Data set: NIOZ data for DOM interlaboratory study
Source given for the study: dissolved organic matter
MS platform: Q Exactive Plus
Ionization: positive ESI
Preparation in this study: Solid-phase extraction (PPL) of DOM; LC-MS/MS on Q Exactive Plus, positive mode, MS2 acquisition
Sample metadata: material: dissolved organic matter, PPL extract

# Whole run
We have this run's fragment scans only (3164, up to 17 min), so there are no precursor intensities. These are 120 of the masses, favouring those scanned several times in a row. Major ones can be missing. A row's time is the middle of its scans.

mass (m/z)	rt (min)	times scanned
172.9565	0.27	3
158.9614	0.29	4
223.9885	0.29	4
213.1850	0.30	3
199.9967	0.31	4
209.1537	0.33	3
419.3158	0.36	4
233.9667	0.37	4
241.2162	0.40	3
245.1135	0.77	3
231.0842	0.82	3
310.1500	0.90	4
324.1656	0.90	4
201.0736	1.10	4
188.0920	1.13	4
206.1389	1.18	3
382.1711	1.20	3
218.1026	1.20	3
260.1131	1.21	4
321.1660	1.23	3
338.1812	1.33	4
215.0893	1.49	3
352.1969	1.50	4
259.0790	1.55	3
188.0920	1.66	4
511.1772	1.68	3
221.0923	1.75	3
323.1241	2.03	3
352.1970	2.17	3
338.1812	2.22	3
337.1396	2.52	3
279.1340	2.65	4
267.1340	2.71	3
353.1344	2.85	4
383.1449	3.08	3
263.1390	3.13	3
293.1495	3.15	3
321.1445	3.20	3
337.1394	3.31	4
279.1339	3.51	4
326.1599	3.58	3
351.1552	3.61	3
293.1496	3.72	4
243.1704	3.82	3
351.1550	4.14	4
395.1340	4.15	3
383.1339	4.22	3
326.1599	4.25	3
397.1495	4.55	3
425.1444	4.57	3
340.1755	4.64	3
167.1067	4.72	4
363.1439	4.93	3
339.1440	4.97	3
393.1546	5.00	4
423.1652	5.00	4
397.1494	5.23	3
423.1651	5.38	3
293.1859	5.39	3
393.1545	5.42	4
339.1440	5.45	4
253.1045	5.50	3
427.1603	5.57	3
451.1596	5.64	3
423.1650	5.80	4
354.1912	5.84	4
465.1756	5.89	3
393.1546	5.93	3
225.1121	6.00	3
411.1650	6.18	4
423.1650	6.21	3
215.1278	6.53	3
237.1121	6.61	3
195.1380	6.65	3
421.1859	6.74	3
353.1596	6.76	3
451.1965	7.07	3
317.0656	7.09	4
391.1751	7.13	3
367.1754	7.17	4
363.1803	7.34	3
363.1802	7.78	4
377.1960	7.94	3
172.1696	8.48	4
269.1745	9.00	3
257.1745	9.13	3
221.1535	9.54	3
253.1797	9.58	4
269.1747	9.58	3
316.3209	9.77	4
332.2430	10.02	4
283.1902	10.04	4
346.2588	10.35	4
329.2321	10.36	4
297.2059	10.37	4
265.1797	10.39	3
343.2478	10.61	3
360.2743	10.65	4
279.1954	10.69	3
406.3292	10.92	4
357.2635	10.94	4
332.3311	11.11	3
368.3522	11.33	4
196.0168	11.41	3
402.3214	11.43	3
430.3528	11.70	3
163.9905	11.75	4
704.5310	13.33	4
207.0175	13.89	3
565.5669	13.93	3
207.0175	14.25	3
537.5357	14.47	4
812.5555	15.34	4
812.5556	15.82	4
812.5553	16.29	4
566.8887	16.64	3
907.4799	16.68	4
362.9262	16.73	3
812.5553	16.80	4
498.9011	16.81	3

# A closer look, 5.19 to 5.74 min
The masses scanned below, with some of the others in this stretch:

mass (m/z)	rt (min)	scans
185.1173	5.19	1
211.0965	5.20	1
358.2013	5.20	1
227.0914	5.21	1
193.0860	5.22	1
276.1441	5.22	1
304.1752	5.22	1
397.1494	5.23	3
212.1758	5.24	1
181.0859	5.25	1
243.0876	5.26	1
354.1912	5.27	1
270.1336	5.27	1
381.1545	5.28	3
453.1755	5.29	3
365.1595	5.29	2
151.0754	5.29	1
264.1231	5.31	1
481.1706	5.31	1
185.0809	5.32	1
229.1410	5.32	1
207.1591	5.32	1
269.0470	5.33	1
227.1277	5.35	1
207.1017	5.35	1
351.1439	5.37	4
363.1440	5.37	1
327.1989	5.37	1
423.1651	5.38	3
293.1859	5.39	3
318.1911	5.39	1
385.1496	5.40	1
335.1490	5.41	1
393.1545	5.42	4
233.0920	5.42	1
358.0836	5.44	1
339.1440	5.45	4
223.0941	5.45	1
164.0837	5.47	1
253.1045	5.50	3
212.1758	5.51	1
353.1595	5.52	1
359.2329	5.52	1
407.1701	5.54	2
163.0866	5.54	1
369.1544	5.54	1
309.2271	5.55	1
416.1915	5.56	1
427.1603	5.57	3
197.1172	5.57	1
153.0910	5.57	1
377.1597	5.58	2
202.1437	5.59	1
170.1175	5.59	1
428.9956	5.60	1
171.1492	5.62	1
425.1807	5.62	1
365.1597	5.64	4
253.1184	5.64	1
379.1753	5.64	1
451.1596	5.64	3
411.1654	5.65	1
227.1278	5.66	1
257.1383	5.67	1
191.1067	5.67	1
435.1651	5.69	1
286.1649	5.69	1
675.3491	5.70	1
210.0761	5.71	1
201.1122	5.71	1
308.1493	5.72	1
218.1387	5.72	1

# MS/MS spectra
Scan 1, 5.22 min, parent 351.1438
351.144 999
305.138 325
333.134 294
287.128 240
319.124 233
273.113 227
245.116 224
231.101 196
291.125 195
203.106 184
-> Ion C18H23O7+, likely [M+H]+ of C18H22O7; structure open.
Peak assignments: 203.106: C13H15O2+; 273.113: C16H17O4+ (loss of C2H6O3); 287.128: C17H19O4+ (loss of CH2O2 + H2O); 333.134: C18H21O6+ (loss of H2O); 351.144: C18H23O7+ precursor

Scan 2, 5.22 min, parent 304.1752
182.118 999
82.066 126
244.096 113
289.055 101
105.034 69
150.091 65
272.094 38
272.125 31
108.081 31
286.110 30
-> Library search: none. Tentative formulas, best first: C14H26NO6+ 0.70. If C14H26NO6+: fragments: 182.118 C10H16NO2+, 150.091 C9H12NO+, 105.034 C7H5O+, 82.066 C5H8N+.

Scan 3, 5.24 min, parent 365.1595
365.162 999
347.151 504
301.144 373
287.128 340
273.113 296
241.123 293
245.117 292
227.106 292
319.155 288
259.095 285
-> Ion C19H25O7+, likely [M+H]+ of C19H24O7; structure open.
Peak assignments: 241.123: C16H17O2+; 273.113: C16H17O4+ (loss of C3H8O3); 287.128: C17H19O4+ (loss of C2H6O3); 301.144: C18H21O4+ (loss of CH2O2 + H2O); 319.155: C18H23O5+ (loss of CH2O2); 365.162: C19H25O7+ precursor

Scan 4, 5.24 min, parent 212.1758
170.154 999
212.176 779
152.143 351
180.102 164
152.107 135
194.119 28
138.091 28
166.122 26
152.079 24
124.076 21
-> Ion C11H22N3O+, likely [M+H]+ of C11H21N3O; structure open.
Peak assignments: 152.107: C9H14NO+ (loss of C2H8N2); 152.143: C10H18N+ (loss of CH4N2O); 170.154: C10H20NO+ (loss of CH2N2); 212.176: C11H22N3O+ precursor

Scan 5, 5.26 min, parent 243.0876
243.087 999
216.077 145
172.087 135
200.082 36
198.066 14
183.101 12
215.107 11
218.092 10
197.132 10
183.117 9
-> lumichrome, Cc1cc2nc3[nH]c(=O)[nH]c(=O)c3nc2cc1C; C12H10N4O2, [M+H]+. No standard was run.
Chance of each structure for C12H10N4O2 [M+H]+: lumichrome, Cc1cc2nc3[nH]c(=O)[nH]c(=O)c3nc2cc1C (0.92); other (0.08)
Peak assignments: 172.087: C10H10N3+ (loss of C2HNO2); 198.066: C11H8N3O+ (loss of CH3NO); 200.082: C11H10N3O+ (loss of HNCO); 216.077: C11H10N3O2+ (loss of HCN); 243.087: C12H11N4O2+ precursor

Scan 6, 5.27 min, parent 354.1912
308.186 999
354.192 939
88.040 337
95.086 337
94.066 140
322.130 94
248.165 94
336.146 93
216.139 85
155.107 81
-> Ion C18H28NO6+, likely [M+H]+ of C18H27NO6; structure open.
Peak assignments: 88.040: C3H6NO2+; 94.066: C6H8N+; 95.086: C7H11+; 155.107: C9H15O2+; 216.139: C14H18NO+; 248.165: C15H22NO2+; 308.186: C17H26NO4+ (loss of CH2O2); 354.192: C18H28NO6+ precursor

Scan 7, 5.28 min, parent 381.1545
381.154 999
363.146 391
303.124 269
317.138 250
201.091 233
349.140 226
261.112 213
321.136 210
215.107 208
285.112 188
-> Ion C19H25O8+, likely [M+H]+ of C19H24O8; structure open.
Peak assignments: 201.091: C13H13O2+; 215.107: C14H15O2+; 285.112: C17H17O4+; 303.124: C17H19O5+ (loss of C2H6O3); 317.138: C18H21O5+ (loss of CH2O2 + H2O); 363.146: C19H23O7+ (loss of H2O); 381.154: C19H25O8+ precursor

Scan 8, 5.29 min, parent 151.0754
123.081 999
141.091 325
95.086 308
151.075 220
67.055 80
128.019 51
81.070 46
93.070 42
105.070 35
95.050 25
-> Ion formula C9H11O2+; adduct and structure open.
Peak assignments: 67.055: C5H7+ (loss of C4H4O2); 81.070: C6H9+ (loss of C3H2O2); 93.070: C7H9+ (loss of C2H2O2); 95.086: C7H11+ (loss of C2O2); 123.081: C8H11O+ (loss of CO); 151.075: C9H11O2+ precursor

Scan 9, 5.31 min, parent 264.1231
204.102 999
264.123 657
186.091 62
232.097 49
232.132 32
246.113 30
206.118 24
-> Ion formula C14H18NO4+; adduct and structure open.
Peak assignments: 186.091: C12H12NO+ (loss of C2H6O3); 204.102: C12H14NO2+ (loss of C2H4O2); 232.097: C13H14NO3+ (loss of CH4O); 264.123: C14H18NO4+ precursor

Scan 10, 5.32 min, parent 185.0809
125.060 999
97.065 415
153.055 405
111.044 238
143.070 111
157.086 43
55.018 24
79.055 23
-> Ion formula C9H13O4+; adduct and structure open.
Peak assignments: 97.065: C6H9O+ (loss of C3H4O3); 111.044: C6H7O2+ (loss of C3H6O2); 125.060: C7H9O2+ (loss of C2H4O2); 143.070: C7H11O3+ (loss of C2H2O); 153.055: C8H9O3+ (loss of CH4O); 157.086: C8H13O3+ (loss of CO)

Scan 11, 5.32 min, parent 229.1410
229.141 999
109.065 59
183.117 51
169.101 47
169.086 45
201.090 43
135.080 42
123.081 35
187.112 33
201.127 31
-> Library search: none. No formula scored well.

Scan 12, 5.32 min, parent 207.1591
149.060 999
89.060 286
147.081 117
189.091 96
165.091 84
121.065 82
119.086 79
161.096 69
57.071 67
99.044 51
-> Tentative composition C10H23O4+. The call may need more than this one scan. Much of the strong signal is not assigned to this ion.

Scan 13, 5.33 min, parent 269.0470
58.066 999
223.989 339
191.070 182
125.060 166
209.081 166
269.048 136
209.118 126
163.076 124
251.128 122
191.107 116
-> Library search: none. No formula scored well. Neutral losses: C2H7N to 223.989. By mass alone: 125.060 C7H9O2+.

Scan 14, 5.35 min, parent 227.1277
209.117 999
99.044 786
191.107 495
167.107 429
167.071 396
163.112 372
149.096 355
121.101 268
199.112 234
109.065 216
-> Ion C12H19O4+, likely [M+H]+ of C12H18O4; structure open.
Peak assignments: 99.044: C5H7O2+; 109.065: C7H9O+; 121.101: C9H13+; 149.096: C10H13O+ (loss of C2H6O3); 163.112: C11H15O+ (loss of CH2O2 + H2O); 167.071: C9H11O3+ (loss of C3H8O); 167.107: C10H15O2+ (loss of C2H4O2); 191.107: C12H15O2+ (loss of 2 H2O); 209.117: C12H17O3+ (loss of H2O)

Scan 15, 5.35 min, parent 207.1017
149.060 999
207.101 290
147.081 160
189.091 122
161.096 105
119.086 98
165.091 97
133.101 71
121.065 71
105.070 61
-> Ion formula C12H15O3+; adduct and structure open.
Peak assignments: 105.070: C8H9+; 119.086: C9H11+ (loss of C3H4O3); 121.065: C8H9O+ (loss of C4H6O2); 133.101: C10H13+ (loss of C2H2O3); 147.081: C10H11O+ (loss of C2H4O2); 149.060: C9H9O2+ (loss of C3H6O); 161.096: C11H13O+ (loss of CH2O2); 165.091: C10H13O2+ (loss of C2H2O); 189.091: C12H13O2+ (loss of H2O); 207.101: C12H15O3+ precursor

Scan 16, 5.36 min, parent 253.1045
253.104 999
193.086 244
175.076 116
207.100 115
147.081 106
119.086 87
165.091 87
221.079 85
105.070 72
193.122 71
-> Tentative composition C11H18NaO5+.
Peak assignments: 105.070: C8H9+; 119.086: C9H11+; 147.081: C10H11O+; 165.091: C10H13O2+; 175.076: C11H11O2+; 193.086: C11H13O3+; 207.100: C10H16NaO3+ (loss of CH2O2); 221.079: C10H14NaO4+ (loss of CH4O); 253.104: C11H18NaO5+ precursor

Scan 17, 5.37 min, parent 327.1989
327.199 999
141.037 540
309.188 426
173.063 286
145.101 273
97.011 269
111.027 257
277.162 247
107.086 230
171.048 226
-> Ion formula C18H31O3S+; adduct and structure open.
Peak assignments: 97.011: C5H5S+; 107.086: C8H11+; 111.027: C6H7S+; 141.037: C7H9OS+; 145.101: C11H13+; 171.048: C8H11O2S+; 173.063: C8H13O2S+; 277.162: C17H25OS+; 327.199: C18H31O3S+ precursor

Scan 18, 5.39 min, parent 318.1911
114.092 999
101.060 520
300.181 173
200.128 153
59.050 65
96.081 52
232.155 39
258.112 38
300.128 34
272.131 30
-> Ion C15H28NO6+, likely [M+H]+ of C15H27NO6; structure open.
Peak assignments: 59.050: C3H7O+; 96.081: C6H10N+; 101.060: C5H9O2+; 114.092: C6H12NO+; 200.128: C10H18NO3+; 300.181: C15H26NO5+ (loss of H2O)

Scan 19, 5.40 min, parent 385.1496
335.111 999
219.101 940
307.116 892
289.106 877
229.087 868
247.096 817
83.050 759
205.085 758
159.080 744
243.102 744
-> Tentative composition C18H25O9+.
Peak assignments: 83.050: C5H7O+; 159.080: C11H11O+; 219.101: C13H15O3+; 243.102: C15H15O3+; 247.096: C14H15O4+

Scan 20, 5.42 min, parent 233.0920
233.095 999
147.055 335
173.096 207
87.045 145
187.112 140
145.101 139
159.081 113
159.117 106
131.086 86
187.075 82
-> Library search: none. Tentative formulas, best first: C12H13N2O3+ 0.95. If right, neutral C12H12N2O3, [M+H]+. If C12H13N2O3+: assigned ions: 159.081 C11H11O+, 147.055 C8H7N2O+, 145.101 C11H13+, 131.086 C10H11+, 87.045 C4H7O2+.

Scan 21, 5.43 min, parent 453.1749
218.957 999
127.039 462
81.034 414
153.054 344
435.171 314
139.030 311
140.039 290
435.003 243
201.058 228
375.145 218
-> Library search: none. No formula scored well. By mass alone: 127.039 C6H7O3+, 81.034 C5H5O+.

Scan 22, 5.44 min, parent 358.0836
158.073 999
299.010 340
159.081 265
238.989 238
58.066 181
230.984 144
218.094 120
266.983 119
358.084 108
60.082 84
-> Likely calcium adduct ion: CaC10H24NO8S+.

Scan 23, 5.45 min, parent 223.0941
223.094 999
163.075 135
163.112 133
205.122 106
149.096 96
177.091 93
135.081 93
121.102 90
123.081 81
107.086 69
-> Ion C10H16NaO4+, likely [M+Na]+ of C10H16O4; structure open.
Chance of each structure for C10H16O4 [M+Na]+: Camphoric acid, CC1(C(=O)O)CCC(C(=O)O)C1(C)C (0.10); other (0.90)
Peak assignments: 107.086: C8H11+; 121.102: C9H13+; 123.081: C8H11O+; 135.081: C9H11O+; 149.096: C10H13O+; 163.075: C10H11O2+; 223.094: C10H16NaO4+ precursor

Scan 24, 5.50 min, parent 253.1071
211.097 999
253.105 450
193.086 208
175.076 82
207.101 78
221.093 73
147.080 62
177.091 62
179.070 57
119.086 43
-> Ion formula C13H17O5+; adduct and structure open.
Peak assignments: 119.086: C9H11+; 147.080: C10H11O+; 175.076: C11H11O2+ (loss of C2H6O3); 177.091: C11H13O2+ (loss of C2H4O3); 179.070: C10H11O3+ (loss of C3H6O2); 193.086: C11H13O3+ (loss of C2H4O2); 211.097: C11H15O4+ (loss of C2H2O); 253.105: C13H17O5+ precursor

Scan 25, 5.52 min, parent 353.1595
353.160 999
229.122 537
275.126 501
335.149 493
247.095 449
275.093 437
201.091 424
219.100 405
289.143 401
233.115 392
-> Ion C18H25O7+, likely [M+H]+ of C18H24O7; structure open.
Peak assignments: 201.091: C13H13O2+; 229.122: C15H17O2+; 289.143: C17H21O4+ (loss of CH2O2 + H2O); 335.149: C18H23O6+ (loss of H2O); 353.160: C18H25O7+ precursor

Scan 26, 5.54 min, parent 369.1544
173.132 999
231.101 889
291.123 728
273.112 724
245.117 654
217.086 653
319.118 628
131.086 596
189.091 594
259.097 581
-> Ion C18H25O8+, likely [M+H]+ of C18H24O8; structure open.
Peak assignments: 131.086: C10H11+; 173.132: C13H17+; 189.091: C12H13O2+; 217.086: C13H13O3+; 231.101: C14H15O3+; 259.097: C15H15O4+; 273.112: C16H17O4+; 291.123: C16H19O5+ (loss of C2H6O3); 319.118: C17H19O6+

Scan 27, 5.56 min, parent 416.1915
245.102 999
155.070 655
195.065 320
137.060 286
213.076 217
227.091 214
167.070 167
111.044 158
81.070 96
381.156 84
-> Ion C19H30NO9+, likely [M+NH4]+ of C19H26O9; structure open.
Peak assignments: 81.070: C6H9+; 111.044: C6H7O2+; 137.060: C8H9O2+; 155.070: C8H11O3+; 167.070: C9H11O3+; 195.065: C10H11O4+; 213.076: C10H13O5+; 227.091: C11H15O5+; 245.102: C11H17O6+; 381.156: C19H25O8+ (loss of H2O + NH3)

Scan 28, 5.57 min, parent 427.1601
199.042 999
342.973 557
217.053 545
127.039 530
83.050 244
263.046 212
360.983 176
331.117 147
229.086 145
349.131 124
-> Ion formula C20H27O10+; adduct and structure open. This scan alone may not settle the call. Much of the strong signal is not assigned to this ion.

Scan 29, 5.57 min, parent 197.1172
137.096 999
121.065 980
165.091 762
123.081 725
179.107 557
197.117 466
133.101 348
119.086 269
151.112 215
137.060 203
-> Ion formula C11H17O3+; adduct and structure open.
Peak assignments: 119.086: C9H11+ (loss of C2H6O3); 121.065: C8H9O+ (loss of C3H8O2); 123.081: C8H11O+ (loss of C3H6O2); 133.101: C10H13+ (loss of CH2O2 + H2O); 137.060: C8H9O2+ (loss of C3H8O); 137.096: C9H13O+ (loss of C2H4O2); 151.112: C10H15O+ (loss of CH2O2); 165.091: C10H13O2+ (loss of CH4O); 179.107: C11H15O2+ (loss of H2O); 197.117: C11H17O3+ precursor

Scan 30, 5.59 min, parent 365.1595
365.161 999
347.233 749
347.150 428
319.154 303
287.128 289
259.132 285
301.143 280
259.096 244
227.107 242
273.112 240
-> Ion C19H25O7+, likely [M+H]+ of C19H24O7; structure open.
Peak assignments: 227.107: C15H15O2+; 259.096: C15H15O4+; 273.112: C16H17O4+ (loss of C3H8O3); 287.128: C17H19O4+ (loss of C2H6O3); 319.154: C18H23O5+ (loss of CH2O2); 347.150: C19H23O6+ (loss of H2O); 365.161: C19H25O7+ precursor

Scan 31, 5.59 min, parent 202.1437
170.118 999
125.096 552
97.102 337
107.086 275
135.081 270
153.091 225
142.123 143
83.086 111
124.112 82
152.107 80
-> Ion C10H20NO3+, likely [M+H]+ of C10H19NO3; structure open.
Chance of each structure for C10H19NO3 [M+H]+: methyl 9-amino-9-oxononanoate, COC(=O)CCCCCCCC(N)=O (0.42); 10-amino-10-oxodecanoic acid, NC(=O)CCCCCCCCC(=O)O (0.03); 8-amino-3,6-dimethyl-8-oxooctanoic acid, CC(CCC(C)CC(=O)O)CC(N)=O (0.03); other (0.52)
Peak assignments: 83.086: C6H11+; 97.102: C7H13+; 107.086: C8H11+; 124.112: C8H14N+ (loss of C2H6O3); 125.096: C8H13O+ (loss of C2H7NO2); 135.081: C9H11O+; 142.123: C8H16NO+ (loss of C2H4O2); 152.107: C9H14NO+; 153.091: C9H13O2+; 170.118: C9H16NO2+ (loss of CH4O)

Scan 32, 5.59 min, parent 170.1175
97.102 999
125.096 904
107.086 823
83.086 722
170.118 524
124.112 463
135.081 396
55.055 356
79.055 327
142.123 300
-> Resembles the [M+H-H2O]+ spectrum of Azelaic acid (O=C(O)CCCCCCCC(=O)O, m/z 171.1016); the precursor differs by +HN -O. 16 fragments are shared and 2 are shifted. Ion formula C9H16NO2+. The formula is firmer than the structure.
Peak assignments: 55.055: C4H7+; 79.055: C6H7+ (loss of C3H9NO2); 83.086: C6H11+ (loss of C3H5NO2); 97.102: C7H13+ (loss of C2H3NO2); 107.086: C8H11+ (loss of CH5NO2); 124.112: C8H14N+ (loss of CH2O2); 125.096: C8H13O+ (loss of CH3NO); 135.081: C9H11O+ (loss of H2O + NH3); 170.118: C9H16NO2+ precursor

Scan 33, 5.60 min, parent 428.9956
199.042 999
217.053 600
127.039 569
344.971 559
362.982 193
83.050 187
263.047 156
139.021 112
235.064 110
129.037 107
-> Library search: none. No formula scored well. By mass alone: 127.039 C6H7O3+, 83.050 C5H7O+.

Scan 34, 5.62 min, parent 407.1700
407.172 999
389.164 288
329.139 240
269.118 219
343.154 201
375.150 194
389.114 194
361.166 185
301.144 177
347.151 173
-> Ion C21H27O8+, likely [M+H]+ of C21H26O8; structure open.
Peak assignments: 269.118: C17H17O3+; 301.144: C18H21O4+; 329.139: C19H21O5+ (loss of C2H6O3); 361.166: C20H25O6+ (loss of CH2O2); 407.172: C21H27O8+ precursor

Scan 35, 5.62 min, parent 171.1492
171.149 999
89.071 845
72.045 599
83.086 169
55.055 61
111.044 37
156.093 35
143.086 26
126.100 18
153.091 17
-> Ion C9H19N2O+, likely [M+H]+ of C9H18N2O; structure open.
Chance of each structure for C9H18N2O [M+H]+: 3-Cyclohexyl-1,1-dimethylurea, CN(C)C(=O)NC1CCCCC1 (0.25); other (0.75)
Peak assignments: 55.055: C4H7+; 72.045: C3H6NO+ (loss of C6H13N); 83.086: C6H11+ (loss of C3H8N2O); 89.071: C3H9N2O+ (loss of C6H10); 171.149: C9H19N2O+ precursor

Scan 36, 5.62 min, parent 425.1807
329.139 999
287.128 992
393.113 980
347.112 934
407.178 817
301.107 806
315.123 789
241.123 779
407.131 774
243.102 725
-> Ion formula C21H29O9+; adduct and structure open.
Peak assignments: 241.123: C16H17O2+; 243.102: C15H15O3+; 287.128: C17H19O4+; 315.123: C18H19O5+; 329.139: C19H21O5+

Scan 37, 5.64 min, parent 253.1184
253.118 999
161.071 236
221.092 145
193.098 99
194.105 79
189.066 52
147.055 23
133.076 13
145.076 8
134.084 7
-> Ion formula C12H17N2O4+; adduct and structure open.
Peak assignments: 133.076: C8H9N2+; 147.055: C8H7N2O+; 161.071: C9H9N2O+ (loss of C3H8O3); 189.066: C10H9N2O2+; 193.098: C10H13N2O2+ (loss of C2H4O2); 194.105: C10H14N2O2+•; 221.092: C11H13N2O3+ (loss of CH4O); 253.118: C12H17N2O4+ precursor

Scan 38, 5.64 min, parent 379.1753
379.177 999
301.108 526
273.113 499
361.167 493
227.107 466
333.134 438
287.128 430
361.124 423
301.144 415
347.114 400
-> Ion C20H27O7+, likely [M+H]+ of C20H26O7; structure open.
Peak assignments: 227.107: C15H15O2+; 273.113: C16H17O4+; 287.128: C17H19O4+ (loss of C3H8O3); 301.108: C17H17O5+; 301.144: C18H21O4+ (loss of C2H6O3); 333.134: C18H21O6+ (loss of C2H6O); 379.177: C20H27O7+ precursor

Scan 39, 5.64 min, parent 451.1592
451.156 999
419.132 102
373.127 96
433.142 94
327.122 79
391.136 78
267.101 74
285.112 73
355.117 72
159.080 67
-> Reads as metal adduct ion.

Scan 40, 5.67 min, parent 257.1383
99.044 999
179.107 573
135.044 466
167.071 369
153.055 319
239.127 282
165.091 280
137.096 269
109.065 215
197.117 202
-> Ion C13H21O5+, likely [M+H]+ of C13H20O5; structure open.
Peak assignments: 99.044: C5H7O2+; 109.065: C7H9O+; 135.044: C8H7O2+; 137.096: C9H13O+; 153.055: C8H9O3+; 165.091: C10H13O2+ (loss of C3H8O3); 167.071: C9H11O3+ (loss of C4H10O2); 179.107: C11H15O2+ (loss of C2H6O3); 197.117: C11H17O3+ (loss of C2H4O2)

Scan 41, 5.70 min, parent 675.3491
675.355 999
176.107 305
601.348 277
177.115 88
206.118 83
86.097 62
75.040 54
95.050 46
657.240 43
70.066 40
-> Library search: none. Tentative formulas, best first: C35H51N2O11+ 0.27. By mass alone: 95.050 C6H7O+, 86.097 C5H12N+, 70.066 C4H8N+. Possible markers: 86.097 (leucine or isoleucine immonium).

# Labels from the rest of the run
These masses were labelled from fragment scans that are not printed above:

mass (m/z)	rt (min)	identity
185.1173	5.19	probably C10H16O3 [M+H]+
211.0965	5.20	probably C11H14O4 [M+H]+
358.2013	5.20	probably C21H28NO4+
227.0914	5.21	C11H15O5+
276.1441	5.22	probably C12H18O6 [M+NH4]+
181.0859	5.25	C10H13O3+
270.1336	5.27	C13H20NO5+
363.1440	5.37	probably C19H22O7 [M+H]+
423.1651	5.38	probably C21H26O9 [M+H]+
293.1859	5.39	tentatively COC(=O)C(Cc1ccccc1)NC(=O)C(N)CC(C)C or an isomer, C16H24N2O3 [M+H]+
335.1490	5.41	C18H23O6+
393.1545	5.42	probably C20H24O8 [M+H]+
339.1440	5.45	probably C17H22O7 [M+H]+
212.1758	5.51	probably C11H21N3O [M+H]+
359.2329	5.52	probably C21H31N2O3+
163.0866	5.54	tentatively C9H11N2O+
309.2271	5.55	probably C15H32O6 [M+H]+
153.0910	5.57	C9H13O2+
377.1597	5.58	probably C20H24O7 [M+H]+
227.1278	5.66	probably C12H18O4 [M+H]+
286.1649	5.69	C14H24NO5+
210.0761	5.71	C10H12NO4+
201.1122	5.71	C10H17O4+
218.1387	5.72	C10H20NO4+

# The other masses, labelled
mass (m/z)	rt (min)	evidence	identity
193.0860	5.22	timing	probably [M+H-H2O]+ of the molecule that gives 211.0965 (C11H14O4)
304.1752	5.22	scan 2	unassigned
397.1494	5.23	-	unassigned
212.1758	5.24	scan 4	probably C11H21N3O [M+H]+
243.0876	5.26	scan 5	lumichrome, C12H10N4O2 [M+H]+
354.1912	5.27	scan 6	probably C18H27NO6 [M+H]+
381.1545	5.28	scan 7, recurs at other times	probably C19H24O8 [M+H]+ (perhaps background, or a peak's tail)
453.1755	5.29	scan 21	unassigned
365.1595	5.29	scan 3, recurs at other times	probably C19H24O7 [M+H]+ (perhaps background, or a peak's tail)
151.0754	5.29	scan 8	C9H11O2+
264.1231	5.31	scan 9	C14H18NO4+
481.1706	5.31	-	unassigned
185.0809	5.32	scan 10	C9H13O4+
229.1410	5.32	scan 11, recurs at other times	unassigned (perhaps background, or a peak's tail)
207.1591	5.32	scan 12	tentatively C10H23O4+ (the spectrum may be mixed)
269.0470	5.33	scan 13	unassigned
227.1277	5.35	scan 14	probably C12H18O4 [M+H]+
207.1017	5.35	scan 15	C12H15O3+
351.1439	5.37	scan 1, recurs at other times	probably C18H22O7 [M+H]+ (perhaps background, or a peak's tail)
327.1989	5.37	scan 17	C18H31O3S+
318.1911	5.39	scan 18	probably C15H27NO6 [M+H]+
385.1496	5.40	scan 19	tentatively C18H25O9+
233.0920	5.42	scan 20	unassigned
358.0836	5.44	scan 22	probably a calcium adduct ion
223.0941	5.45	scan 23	probably C10H16O4 [M+Na]+
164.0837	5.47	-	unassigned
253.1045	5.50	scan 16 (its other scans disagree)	tentatively C11H18NaO5+
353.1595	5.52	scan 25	probably C18H24O7 [M+H]+
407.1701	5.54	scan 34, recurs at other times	probably C21H26O8 [M+H]+ (perhaps background, or a peak's tail)
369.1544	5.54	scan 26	probably C18H24O8 [M+H]+
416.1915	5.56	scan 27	probably C19H26O9 [M+NH4]+
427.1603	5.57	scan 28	probably C20H27O10+ (the spectrum may be mixed)
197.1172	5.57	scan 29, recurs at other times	C11H17O3+ (perhaps background, or a peak's tail)
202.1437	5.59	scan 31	probably C10H19NO3 [M+H]+
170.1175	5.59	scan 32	C9H16NO2+
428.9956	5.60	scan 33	unassigned
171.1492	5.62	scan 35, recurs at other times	probably C9H18N2O [M+H]+ (perhaps background, or a peak's tail)
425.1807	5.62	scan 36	C21H29O9+
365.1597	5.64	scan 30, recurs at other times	probably C19H24O7 [M+H]+ (perhaps background, or a peak's tail)
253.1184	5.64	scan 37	C12H17N2O4+
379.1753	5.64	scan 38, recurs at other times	probably C20H26O7 [M+H]+ (perhaps background, or a peak's tail)
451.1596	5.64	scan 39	probably a metal adduct ion
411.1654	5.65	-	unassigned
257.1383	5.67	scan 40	probably C13H20O5 [M+H]+
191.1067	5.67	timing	probably [M+H-2H2O]+ of the molecule that gives 227.1278 (C12H18O4)
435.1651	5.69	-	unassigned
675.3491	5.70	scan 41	unassigned
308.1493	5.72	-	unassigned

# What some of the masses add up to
- At 5.20 min, 2 masses probably come from one molecule, C11H14O4: 211.0965 [M+H]+ and 193.0860 [M+H-H2O]+.
- At 5.66 min, 2 masses probably come from one molecule, C12H18O4: 227.1278 [M+H]+ and 191.1067 [M+H-2H2O]+.